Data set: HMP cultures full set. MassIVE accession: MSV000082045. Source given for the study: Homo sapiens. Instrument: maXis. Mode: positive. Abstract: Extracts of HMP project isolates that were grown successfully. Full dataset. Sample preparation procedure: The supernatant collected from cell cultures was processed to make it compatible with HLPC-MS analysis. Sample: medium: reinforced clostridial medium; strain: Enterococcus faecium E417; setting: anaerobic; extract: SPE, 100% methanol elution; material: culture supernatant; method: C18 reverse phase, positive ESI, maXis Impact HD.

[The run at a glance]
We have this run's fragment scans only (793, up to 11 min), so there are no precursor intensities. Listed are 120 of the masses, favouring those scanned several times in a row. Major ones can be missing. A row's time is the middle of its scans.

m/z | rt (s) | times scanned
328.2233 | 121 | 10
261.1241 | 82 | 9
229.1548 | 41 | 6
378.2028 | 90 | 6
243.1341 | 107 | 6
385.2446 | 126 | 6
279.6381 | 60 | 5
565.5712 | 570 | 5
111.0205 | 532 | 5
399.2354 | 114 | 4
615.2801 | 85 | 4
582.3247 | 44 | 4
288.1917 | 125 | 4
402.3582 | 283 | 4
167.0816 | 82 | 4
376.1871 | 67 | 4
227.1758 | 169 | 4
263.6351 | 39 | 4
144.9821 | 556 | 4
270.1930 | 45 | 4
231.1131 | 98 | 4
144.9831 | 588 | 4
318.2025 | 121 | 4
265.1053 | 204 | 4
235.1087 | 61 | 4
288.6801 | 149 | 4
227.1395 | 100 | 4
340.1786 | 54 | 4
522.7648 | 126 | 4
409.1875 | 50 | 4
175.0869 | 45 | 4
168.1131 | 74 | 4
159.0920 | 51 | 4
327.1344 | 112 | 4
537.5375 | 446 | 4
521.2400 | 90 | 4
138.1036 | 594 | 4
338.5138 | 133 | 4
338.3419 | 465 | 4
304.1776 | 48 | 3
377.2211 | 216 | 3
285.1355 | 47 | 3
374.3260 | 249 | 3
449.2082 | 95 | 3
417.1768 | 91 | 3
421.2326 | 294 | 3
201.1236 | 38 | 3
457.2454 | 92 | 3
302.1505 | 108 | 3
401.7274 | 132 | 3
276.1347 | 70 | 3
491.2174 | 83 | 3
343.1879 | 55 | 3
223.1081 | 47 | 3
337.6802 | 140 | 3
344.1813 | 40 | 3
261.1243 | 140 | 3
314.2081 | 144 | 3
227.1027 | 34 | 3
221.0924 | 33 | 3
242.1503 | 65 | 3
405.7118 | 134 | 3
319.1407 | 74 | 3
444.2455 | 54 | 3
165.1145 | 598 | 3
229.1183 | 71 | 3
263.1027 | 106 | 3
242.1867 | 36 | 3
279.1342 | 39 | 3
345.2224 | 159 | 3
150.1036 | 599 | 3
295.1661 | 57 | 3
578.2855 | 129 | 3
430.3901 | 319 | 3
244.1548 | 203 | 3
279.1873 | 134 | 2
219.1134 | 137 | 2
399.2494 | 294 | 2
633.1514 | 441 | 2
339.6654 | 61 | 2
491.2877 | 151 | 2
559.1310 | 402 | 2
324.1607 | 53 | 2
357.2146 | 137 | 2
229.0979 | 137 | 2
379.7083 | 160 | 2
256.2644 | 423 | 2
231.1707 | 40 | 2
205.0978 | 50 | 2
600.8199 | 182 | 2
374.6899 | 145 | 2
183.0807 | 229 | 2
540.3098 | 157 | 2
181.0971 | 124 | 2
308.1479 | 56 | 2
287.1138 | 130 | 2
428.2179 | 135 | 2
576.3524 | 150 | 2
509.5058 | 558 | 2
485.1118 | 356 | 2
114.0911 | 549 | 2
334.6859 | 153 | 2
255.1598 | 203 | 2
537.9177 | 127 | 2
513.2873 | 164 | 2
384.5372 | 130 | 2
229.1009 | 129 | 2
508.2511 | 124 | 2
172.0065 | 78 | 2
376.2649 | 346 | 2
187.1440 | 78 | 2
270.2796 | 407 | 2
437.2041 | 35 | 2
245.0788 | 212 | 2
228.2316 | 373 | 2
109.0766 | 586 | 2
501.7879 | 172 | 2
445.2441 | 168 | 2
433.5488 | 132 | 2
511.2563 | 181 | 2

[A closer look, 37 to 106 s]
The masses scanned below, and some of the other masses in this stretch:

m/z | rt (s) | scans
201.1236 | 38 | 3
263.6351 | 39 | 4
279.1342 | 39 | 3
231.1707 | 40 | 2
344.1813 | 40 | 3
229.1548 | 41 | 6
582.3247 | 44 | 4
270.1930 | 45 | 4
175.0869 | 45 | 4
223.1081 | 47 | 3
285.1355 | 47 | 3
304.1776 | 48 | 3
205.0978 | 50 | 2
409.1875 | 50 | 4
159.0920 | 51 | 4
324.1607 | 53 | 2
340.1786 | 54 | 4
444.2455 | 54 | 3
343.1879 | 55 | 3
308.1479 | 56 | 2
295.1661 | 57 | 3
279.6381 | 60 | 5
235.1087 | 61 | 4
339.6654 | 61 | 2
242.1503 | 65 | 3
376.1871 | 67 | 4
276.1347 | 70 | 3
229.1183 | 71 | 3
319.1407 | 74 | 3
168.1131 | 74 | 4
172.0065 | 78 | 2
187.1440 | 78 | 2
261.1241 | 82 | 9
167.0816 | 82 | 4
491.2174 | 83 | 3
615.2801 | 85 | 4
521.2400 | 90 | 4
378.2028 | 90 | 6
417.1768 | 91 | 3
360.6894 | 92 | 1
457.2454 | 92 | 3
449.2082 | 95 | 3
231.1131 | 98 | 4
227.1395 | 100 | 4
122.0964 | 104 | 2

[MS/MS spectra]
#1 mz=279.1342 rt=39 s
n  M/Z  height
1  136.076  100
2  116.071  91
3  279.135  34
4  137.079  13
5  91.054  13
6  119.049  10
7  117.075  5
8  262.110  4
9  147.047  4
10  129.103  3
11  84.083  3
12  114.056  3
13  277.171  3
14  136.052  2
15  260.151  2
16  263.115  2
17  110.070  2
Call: Putatively tyrosyl-proline (C14H18N2O4, [M+H]+): NC(Cc1ccc(O)cc1)C(=O)N1CCCC1C(=O)O. Belongs to Carboxylic acids and derivatives.
Fragment ions: 91.054 C7H7+ benzyl/tropylium; 116.071 C5H10NO2+ from *N1CCCC1C(=O)O; 119.049 C8H7O+; 136.076 C8H10NO+ tyrosine immonium; 279.135 precursor

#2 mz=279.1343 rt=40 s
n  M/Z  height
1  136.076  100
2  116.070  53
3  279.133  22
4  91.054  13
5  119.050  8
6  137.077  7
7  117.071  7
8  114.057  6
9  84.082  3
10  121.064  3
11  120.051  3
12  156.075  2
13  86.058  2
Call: Formula C14H18N2O4, ion [M+H]+. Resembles tyrosyl-proline (NC(Cc1ccc(O)cc1)C(=O)N1CCCC1C(=O)O) but not peak for peak; possibly an isomer. Belongs to Carboxylic acids and derivatives.
Fragment ions: 91.054 C7H7+; 116.070 C5H10NO2+; 121.064 C8H9O+; 136.076 C8H10NO+; 279.133 precursor

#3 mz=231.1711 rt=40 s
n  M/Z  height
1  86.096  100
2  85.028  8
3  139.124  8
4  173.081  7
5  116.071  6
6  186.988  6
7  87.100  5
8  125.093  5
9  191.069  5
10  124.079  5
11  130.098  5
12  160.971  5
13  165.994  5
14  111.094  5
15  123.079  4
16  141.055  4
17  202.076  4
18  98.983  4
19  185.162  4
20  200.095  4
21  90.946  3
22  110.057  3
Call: Likely formula C11H22N2O3 ([M+H]+, ion C11H23N2O3+). Likely class: Carboxylic acids and derivatives.
Fragment ions: 85.028 C4H5O2+; 86.096 C5H12N+; 116.071 C5H10NO2+; 123.079 C8H11O+

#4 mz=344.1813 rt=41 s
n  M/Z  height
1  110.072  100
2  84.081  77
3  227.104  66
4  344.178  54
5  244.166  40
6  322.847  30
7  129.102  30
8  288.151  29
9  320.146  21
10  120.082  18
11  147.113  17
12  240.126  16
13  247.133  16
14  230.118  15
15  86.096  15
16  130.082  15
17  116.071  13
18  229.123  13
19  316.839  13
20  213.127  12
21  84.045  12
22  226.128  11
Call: Likely formula C15H25N3O6 ([M+H]+, ion C15H26N3O6+).
Fragment ions: 84.045 C4H6NO+; 84.081 C5H10N+; 86.096 C5H12N+; 110.072 C5H8N3+; 116.071 C5H10NO2+; 129.102 C6H13N2O+; 147.113 C6H15N2O2+; 213.127 C13H15N3+•; 226.128 C8H20NO6+; 227.104 C10H15N2O4+; 230.118 C14H16NO2+; 244.166 C11H22N3O3+; 247.133 C13H17N3O2+•; 344.178 precursor

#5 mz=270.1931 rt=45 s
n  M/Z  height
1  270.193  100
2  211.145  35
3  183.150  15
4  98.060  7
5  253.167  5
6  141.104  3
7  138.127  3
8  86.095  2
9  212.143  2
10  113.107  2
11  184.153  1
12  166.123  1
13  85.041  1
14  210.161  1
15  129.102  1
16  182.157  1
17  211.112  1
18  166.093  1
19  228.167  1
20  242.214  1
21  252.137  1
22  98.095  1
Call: Likely formula C12H23N5O2 ([M+H]+, ion C12H24N5O2+). Likely class: Carboxylic acids and derivatives.
Structure candidates for C12H23N5O2 [M+H]+, most likely first: cyclo(L-Leu-Arg), CC(C)CC1NC(=O)C(CCCNC(=N)N)NC1=O: 44%; CCC(C)C1NC(=O)C(CCCNC(=N)N)NC1=O (in silico): 7%; not listed: 49%
Fragment ions: 86.095 C5H12N+; 98.060 C5H8NO+; 113.107 C6H13N2+; 138.127 C9H16N+; 183.150 C10H19N2O+ (C2H5N3O lost); 211.145 C11H19N2O2+ (CH5N3 lost); 253.167 C12H21N4O2+ (NH3 lost); 270.193 precursor

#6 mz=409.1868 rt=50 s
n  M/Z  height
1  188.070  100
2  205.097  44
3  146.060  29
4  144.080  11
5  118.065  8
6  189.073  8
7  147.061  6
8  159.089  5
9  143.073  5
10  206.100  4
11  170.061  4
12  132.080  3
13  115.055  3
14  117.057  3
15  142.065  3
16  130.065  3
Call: Ion formula C22H25N4O4+; adduct and structure open. Likely class: Indoles and derivatives.
Fragment ions: 118.065 C8H8N+; 144.080 C10H10N+; 146.060 C9H8NO+; 170.061 C11H8NO+; 188.070 C11H10NO2+; 205.097 C11H13N2O2+

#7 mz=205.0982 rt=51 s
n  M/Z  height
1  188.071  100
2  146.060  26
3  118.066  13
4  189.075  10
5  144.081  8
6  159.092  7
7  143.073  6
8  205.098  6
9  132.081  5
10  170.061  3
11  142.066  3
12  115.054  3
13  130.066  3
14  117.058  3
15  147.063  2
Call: Tryptophan, C11H12N2O2, [M+H]+, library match (level 2). SMILES NC(Cc1c[nH]c2ccccc12)C(=O)O Ambiguous: O=C(O)CNCc1c[nH]c2ccccc12 fits too. Class: Organoheterocyclic compounds / Indoles and derivatives.
Fragment ions: 115.054 C9H7+ (C2H6N2O2 lost); 118.066 C8H8N+ (C3H5NO2 lost); 130.066 C9H8N+ (C2H5NO2 lost); 132.081 C9H10N+ (C2H3NO2 lost); 142.066 C10H8N+ (CH5NO2 lost); 144.081 C10H10N+ (CH3NO2 lost); 146.060 C9H8NO+ (C2H5NO lost); 159.092 C10H11N2+ (CH2O2 lost); 170.061 C11H8NO+ (H2O + NH3 lost); 188.071 C11H10NO2+ (NH3 lost); 205.098 precursor

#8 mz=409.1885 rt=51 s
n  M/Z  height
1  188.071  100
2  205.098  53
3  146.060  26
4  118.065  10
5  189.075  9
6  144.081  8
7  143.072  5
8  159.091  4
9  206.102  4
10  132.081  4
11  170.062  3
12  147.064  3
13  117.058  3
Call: Elutes with scan 7, and the two masses fit one molecule, C11H12N2O2, as [M+H]+ there and [2M+H]+ here. The ion is then C22H25N4O4+.
Fragment ions: 118.065 C8H8N+; 144.081 C10H10N+; 146.060 C9H8NO+; 159.091 C10H11N2+; 188.071 C11H10NO2+; 205.098 C11H13N2O2+

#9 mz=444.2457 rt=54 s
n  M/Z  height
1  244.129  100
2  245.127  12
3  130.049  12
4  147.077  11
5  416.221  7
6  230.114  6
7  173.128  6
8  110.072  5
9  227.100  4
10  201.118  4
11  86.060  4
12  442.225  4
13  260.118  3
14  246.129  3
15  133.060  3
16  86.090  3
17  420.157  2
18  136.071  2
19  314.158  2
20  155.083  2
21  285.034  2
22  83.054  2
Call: Likely formula C19H33N5O7 ([M+H]+, ion C19H34N5O7+).
Structure candidates for C19H33N5O7 [M+H]+, most likely first: CCC(C)C(NC(=O)C(N)CO)C(=O)N1CCCC1C(=O)NC(CCC(N)=O)C(=O)O (in silico): 13%; CC(C)CC(NC(=O)C(N)CO)C(=O)N1CCCC1C(=O)NC(CCC(N)=O)C(=O)O (in silico): 6%; not listed: 81%
Fragment ions: 110.072 C5H8N3+; 130.049 C5H8NO3+; 173.128 C8H17N2O2+; 244.129 C10H18N3O4+

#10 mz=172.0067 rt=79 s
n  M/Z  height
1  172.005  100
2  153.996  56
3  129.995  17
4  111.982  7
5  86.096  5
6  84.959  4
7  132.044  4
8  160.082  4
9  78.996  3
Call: Likely formula C6H5NO3S ([M+H]+, ion C6H6NO3S+).
Structure candidates for C6H5NO3S [M+H]+, most likely first: 2-acetyl-1,3-thiazole-4-carboxylic acid, CC(=O)c1nc(C(=O)O)cs1: 45%; not listed: 55%
Fragment ions: 129.995 C4H4NO2S+ (C2H2O lost); 153.996 C6H4NO2S+ (H2O lost); 172.005 precursor

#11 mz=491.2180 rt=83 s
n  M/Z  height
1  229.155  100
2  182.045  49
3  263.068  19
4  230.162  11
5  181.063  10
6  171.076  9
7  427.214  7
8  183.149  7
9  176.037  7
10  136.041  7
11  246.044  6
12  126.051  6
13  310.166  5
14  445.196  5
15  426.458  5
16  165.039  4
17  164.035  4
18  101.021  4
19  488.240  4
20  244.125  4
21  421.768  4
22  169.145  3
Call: Likely formula C20H34N4O8S ([M+H]+, ion C20H35N4O8S+). Likely class: Polypeptides.
Fragment ions: 165.039 C5H9O6+; 171.076 C7H11N2O3+; 176.037 C6H10NO3S+; 182.045 C8H8NO4+; 183.149 C10H19N2O+; 229.155 C11H21N2O3+; 246.044 C9H12NO5S+

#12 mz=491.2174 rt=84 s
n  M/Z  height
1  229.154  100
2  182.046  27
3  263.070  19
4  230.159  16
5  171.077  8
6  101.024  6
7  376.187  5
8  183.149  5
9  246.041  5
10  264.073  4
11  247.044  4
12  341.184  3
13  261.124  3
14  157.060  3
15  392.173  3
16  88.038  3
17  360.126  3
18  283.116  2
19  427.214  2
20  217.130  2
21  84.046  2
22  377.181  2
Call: Likely formula C20H34N4O8S ([M+H]+, ion C20H35N4O8S+). Likely class: Polypeptides.
Structure candidates for C20H34N4O8S [M+H]+, most likely first: CC(C)CC(NC(=O)C1CCCN1C(=O)C(CC(=O)O)NC(=O)C(N)CCS(C)=O)C(=O)O (in silico): 6%; CCC(C)C(NC(=O)C1CCCN1C(=O)C(CCS(C)=O)NC(=O)C(N)CC(=O)O)C(=O)O (in silico): 5%; not listed: 89%
Fragment ions: 171.077 C7H11N2O3+; 183.149 C10H19N2O+; 229.154 C11H21N2O3+; 246.041 C9H12NO5S+

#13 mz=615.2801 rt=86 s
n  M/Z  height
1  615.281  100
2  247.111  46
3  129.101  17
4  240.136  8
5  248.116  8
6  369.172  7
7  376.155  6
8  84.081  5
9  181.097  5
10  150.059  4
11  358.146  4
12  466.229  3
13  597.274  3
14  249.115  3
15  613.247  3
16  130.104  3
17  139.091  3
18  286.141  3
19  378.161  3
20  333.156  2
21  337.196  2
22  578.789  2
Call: Likely formula C26H42N6O9S ([M+H]+, ion C26H43N6O9S+).
Structure candidates for C26H42N6O9S [M+H]+, most likely first: CSCCC(NC(=O)C1CCCN1C(=O)C(CCC(=O)O)NC(=O)C(CCCCN)NC(=O)C1CCC(=O)N1)C(=O)O (in silico): 23%; not listed: 77%
Fragment ions: 84.081 C5H10N+; 129.101 C6H13N2O+; 181.097 C9H13N2O2+; 358.146 C20H24NO3S+; 615.281 precursor

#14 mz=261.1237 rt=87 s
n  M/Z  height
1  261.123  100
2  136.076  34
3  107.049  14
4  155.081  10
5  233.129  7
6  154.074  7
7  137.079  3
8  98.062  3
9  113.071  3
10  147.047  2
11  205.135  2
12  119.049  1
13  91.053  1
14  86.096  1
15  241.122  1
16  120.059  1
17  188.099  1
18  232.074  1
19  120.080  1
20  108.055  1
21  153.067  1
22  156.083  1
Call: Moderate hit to cyclo(tyrosyl-prolyl), O=C1C(Cc2ccc(O)cc2)N=C(O)C2CCCN12; C14H16N2O3 as [M+H]+. The formula is firmer than the structure. Compound class: Carboxylic acids and derivatives.
Fragment ions: 91.053 C7H7+; 107.049 C7H7O+; 113.071 C5H9N2O+; 119.049 C8H7O+; 136.076 C8H10NO+; 154.074 C7H10N2O2+•; 155.081 C7H11N2O2+; 233.129 C13H17N2O2+ (CO lost); 261.123 precursor

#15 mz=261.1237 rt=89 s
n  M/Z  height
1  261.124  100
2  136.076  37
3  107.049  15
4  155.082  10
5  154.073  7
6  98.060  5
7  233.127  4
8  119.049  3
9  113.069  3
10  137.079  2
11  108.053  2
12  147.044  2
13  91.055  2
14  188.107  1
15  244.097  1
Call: Putatively cyclo(tyrosyl-prolyl) (C14H16N2O3, [M+H]+): O=C1C(Cc2ccc(O)cc2)N=C(O)C2CCCN12. (Carboxylic acids and derivatives).
Fragment ions: 98.060 C5H8NO+; 107.049 C7H7O+ hydroxybenzyl; 119.049 C8H7O+; 136.076 C8H10NO+ tyrosine immonium; 147.044 C9H7O2+; 154.073 C7H10N2O2+•; 155.082 C7H11N2O2+ from *C1N=C(O)C2CCCN2C1=O; 188.107 C12H14NO+ (C2H3NO2 lost); 233.127 C13H17N2O2+ (CO lost); 261.124 precursor

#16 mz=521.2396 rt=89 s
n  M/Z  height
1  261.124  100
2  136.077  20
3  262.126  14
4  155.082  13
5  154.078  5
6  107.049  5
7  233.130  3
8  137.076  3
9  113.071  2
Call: Ion formula C28H33N4O6+; adduct and structure open. Likely class: Carboxylic acids and derivatives.
Fragment ions: 107.049 C7H7O+; 155.082 C7H11N2O2+; 261.124 C14H17N2O3+

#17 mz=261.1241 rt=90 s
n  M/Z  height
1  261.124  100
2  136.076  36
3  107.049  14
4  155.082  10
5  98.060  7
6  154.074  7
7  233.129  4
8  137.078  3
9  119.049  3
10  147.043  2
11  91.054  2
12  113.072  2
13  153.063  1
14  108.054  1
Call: C14H16N2O3, [M+H]+: cyclo(tyrosyl-prolyl) or an isomer (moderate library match). O=C1C(Cc2ccc(O)cc2)N=C(O)C2CCCN12. Class: Organic acids and derivatives > Carboxylic acids and derivatives.
Fragment ions: 91.054 C7H7+; 98.060 C5H8NO+; 107.049 C7H7O+; 113.072 C5H9N2O+; 119.049 C8H7O+; 136.076 C8H10NO+; 147.043 C9H7O2+; 154.074 C7H10N2O2+•; 155.082 C7H11N2O2+; 233.129 C13H17N2O2+ (CO lost); 261.124 precursor

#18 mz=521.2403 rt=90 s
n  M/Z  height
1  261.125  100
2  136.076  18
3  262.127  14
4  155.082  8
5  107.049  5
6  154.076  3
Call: Ion formula C28H33N4O6+; adduct and structure open. Likely class: Carboxylic acids and derivatives.
Fragment ions: 107.049 C7H7O+; 136.076 C8H10NO+; 155.082 C7H11N2O2+

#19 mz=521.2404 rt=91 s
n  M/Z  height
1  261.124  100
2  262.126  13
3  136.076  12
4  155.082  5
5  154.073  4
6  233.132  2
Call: Ion formula C28H33N4O6+; adduct and structure open. Likely class: Carboxylic acids and derivatives.
Fragment ions: 136.076 C8H10NO+; 155.082 C7H11N2O2+; 261.124 C14H17N2O3+

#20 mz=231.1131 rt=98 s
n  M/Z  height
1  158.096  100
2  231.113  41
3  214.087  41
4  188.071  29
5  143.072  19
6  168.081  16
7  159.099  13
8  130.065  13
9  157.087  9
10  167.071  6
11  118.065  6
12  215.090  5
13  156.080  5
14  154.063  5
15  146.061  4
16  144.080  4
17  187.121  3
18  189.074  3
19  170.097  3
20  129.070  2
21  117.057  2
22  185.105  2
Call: Level 2: Tetrahydroharman-3-carboxylic acid | C13H14N2O2 | [M+H]+ | N1C(C(=O)O)Cc2c([nH]c3ccccc23)C1C. Class: Alkaloids and derivatives > Harmala alkaloids.
Fragment ions: 118.065 C8H8N+; 130.065 C9H8N+ indolylmethyl (quinolinium); 143.072 C10H9N+•; 144.080 C10H10N+ (C3H5NO2 lost); 146.061 C9H8NO+ (C4H7NO lost); 156.080 C11H10N+ (C2H5NO2 lost); 158.096 C11H12N+ (C2H3NO2 lost); 168.081 C12H10N+ (CH5NO2 lost); 170.097 C12H12N+ (CH3NO2 lost); 187.121 C12H15N2+ (CO2 lost); 188.071 C11H10NO2+ (C2H5N lost); 214.087 C13H12NO2+ (NH3 lost); 231.113 precursor

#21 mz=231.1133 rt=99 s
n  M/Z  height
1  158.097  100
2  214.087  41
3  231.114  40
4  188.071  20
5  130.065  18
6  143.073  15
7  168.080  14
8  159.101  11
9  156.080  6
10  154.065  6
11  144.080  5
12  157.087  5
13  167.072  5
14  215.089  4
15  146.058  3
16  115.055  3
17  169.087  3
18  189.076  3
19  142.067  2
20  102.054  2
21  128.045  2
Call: Tetrahydroharman-3-carboxylic acid, C13H14N2O2, [M+H]+, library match (level 2). SMILES CC1NC(C(=O)O)Cc2c1[nH]c1ccccc21. Belongs to Alkaloids and derivatives > Harmala alkaloids.
Fragment ions: 102.054 C4H8NO2+; 130.065 C9H8N+ indolylmethyl (quinolinium); 143.073 C10H9N+•; 144.080 C10H10N+ (C3H5NO2 lost); 154.065 C11H8N+ (C2H7NO2 lost); 156.080 C11H10N+ (C2H5NO2 lost); 158.097 C11H12N+ (C2H3NO2 lost); 168.080 C12H10N+ (CH5NO2 lost); 188.071 C11H10NO2+ (C2H5N lost); 214.087 C13H12NO2+ (NH3 lost); 231.114 precursor

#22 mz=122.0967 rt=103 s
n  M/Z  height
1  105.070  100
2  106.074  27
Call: Ion formula C8H12N+; adduct and structure open. Likely class: Benzene and substituted derivatives.
Fragment ions: 105.070 C8H9+ (NH3 lost)

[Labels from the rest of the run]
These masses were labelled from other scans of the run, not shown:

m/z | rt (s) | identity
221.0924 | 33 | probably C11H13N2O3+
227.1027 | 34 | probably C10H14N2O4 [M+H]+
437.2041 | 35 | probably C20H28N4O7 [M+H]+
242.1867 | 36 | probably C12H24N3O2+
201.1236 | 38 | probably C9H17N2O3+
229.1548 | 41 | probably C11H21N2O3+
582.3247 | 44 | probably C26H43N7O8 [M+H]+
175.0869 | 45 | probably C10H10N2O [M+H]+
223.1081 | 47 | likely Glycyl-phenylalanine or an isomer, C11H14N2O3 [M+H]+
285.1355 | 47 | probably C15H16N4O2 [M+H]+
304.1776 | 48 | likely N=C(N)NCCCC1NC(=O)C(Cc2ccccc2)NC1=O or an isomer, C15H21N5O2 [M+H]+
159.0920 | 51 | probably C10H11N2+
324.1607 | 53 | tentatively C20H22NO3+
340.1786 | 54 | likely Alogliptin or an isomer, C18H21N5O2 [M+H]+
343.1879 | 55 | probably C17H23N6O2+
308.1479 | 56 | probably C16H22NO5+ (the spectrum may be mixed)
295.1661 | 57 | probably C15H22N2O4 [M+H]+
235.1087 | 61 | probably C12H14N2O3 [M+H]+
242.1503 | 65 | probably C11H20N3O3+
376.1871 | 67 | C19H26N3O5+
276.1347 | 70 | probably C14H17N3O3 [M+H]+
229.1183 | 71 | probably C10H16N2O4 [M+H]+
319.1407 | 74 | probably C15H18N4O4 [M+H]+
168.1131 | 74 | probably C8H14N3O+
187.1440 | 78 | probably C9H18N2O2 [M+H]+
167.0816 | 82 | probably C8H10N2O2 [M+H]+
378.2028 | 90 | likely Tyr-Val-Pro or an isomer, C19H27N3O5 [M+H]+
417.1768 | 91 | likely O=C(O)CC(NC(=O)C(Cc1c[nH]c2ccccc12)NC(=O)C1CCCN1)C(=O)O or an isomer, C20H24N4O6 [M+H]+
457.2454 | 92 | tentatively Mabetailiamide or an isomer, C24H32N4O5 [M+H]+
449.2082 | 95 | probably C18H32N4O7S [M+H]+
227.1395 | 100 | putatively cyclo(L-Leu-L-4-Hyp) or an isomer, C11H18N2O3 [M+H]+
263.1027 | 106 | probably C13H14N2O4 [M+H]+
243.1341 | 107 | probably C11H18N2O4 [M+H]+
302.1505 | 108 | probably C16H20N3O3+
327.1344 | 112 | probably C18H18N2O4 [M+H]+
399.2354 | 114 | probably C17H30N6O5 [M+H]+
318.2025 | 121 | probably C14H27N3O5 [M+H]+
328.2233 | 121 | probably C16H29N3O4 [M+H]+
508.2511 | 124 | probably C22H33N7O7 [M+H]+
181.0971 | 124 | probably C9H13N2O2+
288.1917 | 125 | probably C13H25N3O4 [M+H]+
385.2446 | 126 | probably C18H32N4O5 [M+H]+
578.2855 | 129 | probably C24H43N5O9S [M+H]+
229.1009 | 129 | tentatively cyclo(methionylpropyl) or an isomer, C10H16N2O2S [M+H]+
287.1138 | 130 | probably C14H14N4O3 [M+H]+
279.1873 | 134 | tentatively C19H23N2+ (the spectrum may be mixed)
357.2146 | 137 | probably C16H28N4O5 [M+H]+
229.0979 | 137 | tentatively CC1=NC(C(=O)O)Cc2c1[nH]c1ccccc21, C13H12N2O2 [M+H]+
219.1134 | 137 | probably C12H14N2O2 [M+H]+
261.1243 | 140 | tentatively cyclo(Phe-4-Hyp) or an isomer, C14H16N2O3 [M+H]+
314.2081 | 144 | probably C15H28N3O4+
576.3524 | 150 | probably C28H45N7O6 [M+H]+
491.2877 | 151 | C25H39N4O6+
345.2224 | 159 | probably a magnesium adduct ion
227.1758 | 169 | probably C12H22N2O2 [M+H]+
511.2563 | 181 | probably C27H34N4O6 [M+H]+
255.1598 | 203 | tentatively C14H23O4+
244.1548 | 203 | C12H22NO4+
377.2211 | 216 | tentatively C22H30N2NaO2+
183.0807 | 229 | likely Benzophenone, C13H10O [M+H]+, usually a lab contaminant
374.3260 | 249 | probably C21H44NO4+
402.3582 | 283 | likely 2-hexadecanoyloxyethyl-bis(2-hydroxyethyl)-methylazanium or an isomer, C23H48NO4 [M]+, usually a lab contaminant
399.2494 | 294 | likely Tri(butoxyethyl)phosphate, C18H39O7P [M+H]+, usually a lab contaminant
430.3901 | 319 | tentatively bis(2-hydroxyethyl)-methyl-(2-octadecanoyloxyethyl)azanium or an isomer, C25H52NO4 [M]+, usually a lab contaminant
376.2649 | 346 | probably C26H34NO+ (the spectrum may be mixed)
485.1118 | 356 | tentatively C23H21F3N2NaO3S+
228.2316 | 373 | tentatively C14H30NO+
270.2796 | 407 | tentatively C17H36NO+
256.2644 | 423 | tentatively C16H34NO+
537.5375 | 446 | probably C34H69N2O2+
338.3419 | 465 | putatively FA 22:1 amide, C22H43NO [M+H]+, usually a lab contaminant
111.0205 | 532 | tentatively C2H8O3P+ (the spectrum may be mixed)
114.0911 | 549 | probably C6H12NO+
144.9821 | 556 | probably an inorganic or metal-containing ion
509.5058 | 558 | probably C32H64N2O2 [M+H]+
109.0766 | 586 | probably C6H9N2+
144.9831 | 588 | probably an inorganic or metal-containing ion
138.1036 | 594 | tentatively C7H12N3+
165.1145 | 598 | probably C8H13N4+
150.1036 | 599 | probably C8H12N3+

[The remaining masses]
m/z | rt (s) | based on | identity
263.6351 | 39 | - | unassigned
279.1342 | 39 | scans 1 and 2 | putatively tyrosyl-proline, C14H18N2O4 [M+H]+
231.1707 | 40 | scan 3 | probably C11H22N2O3 [M+H]+
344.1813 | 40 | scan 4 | probably C15H25N3O6 [M+H]+
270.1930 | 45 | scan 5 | probably C12H23N5O2 [M+H]+
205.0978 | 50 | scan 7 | putatively Tryptophan or an isomer, C11H12N2O2 [M+H]+
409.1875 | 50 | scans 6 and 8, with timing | probably [2M+H]+ of the molecule that gives 205.0978 (putatively Tryptophan or an isomer)
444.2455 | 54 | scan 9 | probably C19H33N5O7 [M+H]+
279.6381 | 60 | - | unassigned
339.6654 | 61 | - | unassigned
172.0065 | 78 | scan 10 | probably C6H5NO3S [M+H]+
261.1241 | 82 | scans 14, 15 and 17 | putatively cyclo(tyrosyl-prolyl), C14H16N2O3 [M+H]+
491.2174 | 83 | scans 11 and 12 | probably C20H34N4O8S [M+H]+
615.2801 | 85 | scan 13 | probably C26H42N6O9S [M+H]+
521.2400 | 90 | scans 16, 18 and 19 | C28H33N4O6+
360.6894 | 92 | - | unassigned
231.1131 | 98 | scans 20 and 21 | putatively Tetrahydroharman-3-carboxylic acid, C13H14N2O2 [M+H]+
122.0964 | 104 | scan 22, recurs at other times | C8H12N+ (perhaps background, or a peak's tail)
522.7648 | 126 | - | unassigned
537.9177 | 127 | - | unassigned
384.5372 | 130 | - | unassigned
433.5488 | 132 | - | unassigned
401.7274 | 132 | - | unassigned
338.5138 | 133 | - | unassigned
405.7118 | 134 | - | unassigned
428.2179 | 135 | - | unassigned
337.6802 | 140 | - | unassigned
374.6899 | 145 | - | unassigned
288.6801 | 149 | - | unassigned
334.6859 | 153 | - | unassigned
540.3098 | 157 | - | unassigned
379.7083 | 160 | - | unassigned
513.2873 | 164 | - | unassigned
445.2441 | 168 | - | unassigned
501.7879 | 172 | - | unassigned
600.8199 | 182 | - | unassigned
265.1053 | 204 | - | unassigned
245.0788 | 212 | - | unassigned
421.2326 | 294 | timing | probably [M+Na]+ of the molecule that gives 399.2494 (likely Tri(butoxyethyl)phosphate), usually a lab contaminant
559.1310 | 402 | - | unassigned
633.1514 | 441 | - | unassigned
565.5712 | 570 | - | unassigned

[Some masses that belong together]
- At 50 s, 2 masses probably come from one molecule, putatively Tryptophan or an isomer (C11H12N2O2): 205.0978 [M+H]+ and 409.1875 [2M+H]+.
- At 294 s, 2 masses probably come from one molecule, likely Tri(butoxyethyl)phosphate (C18H39O7P), usually a lab contaminant: 399.2494 [M+H]+ and 421.2326 [M+Na]+.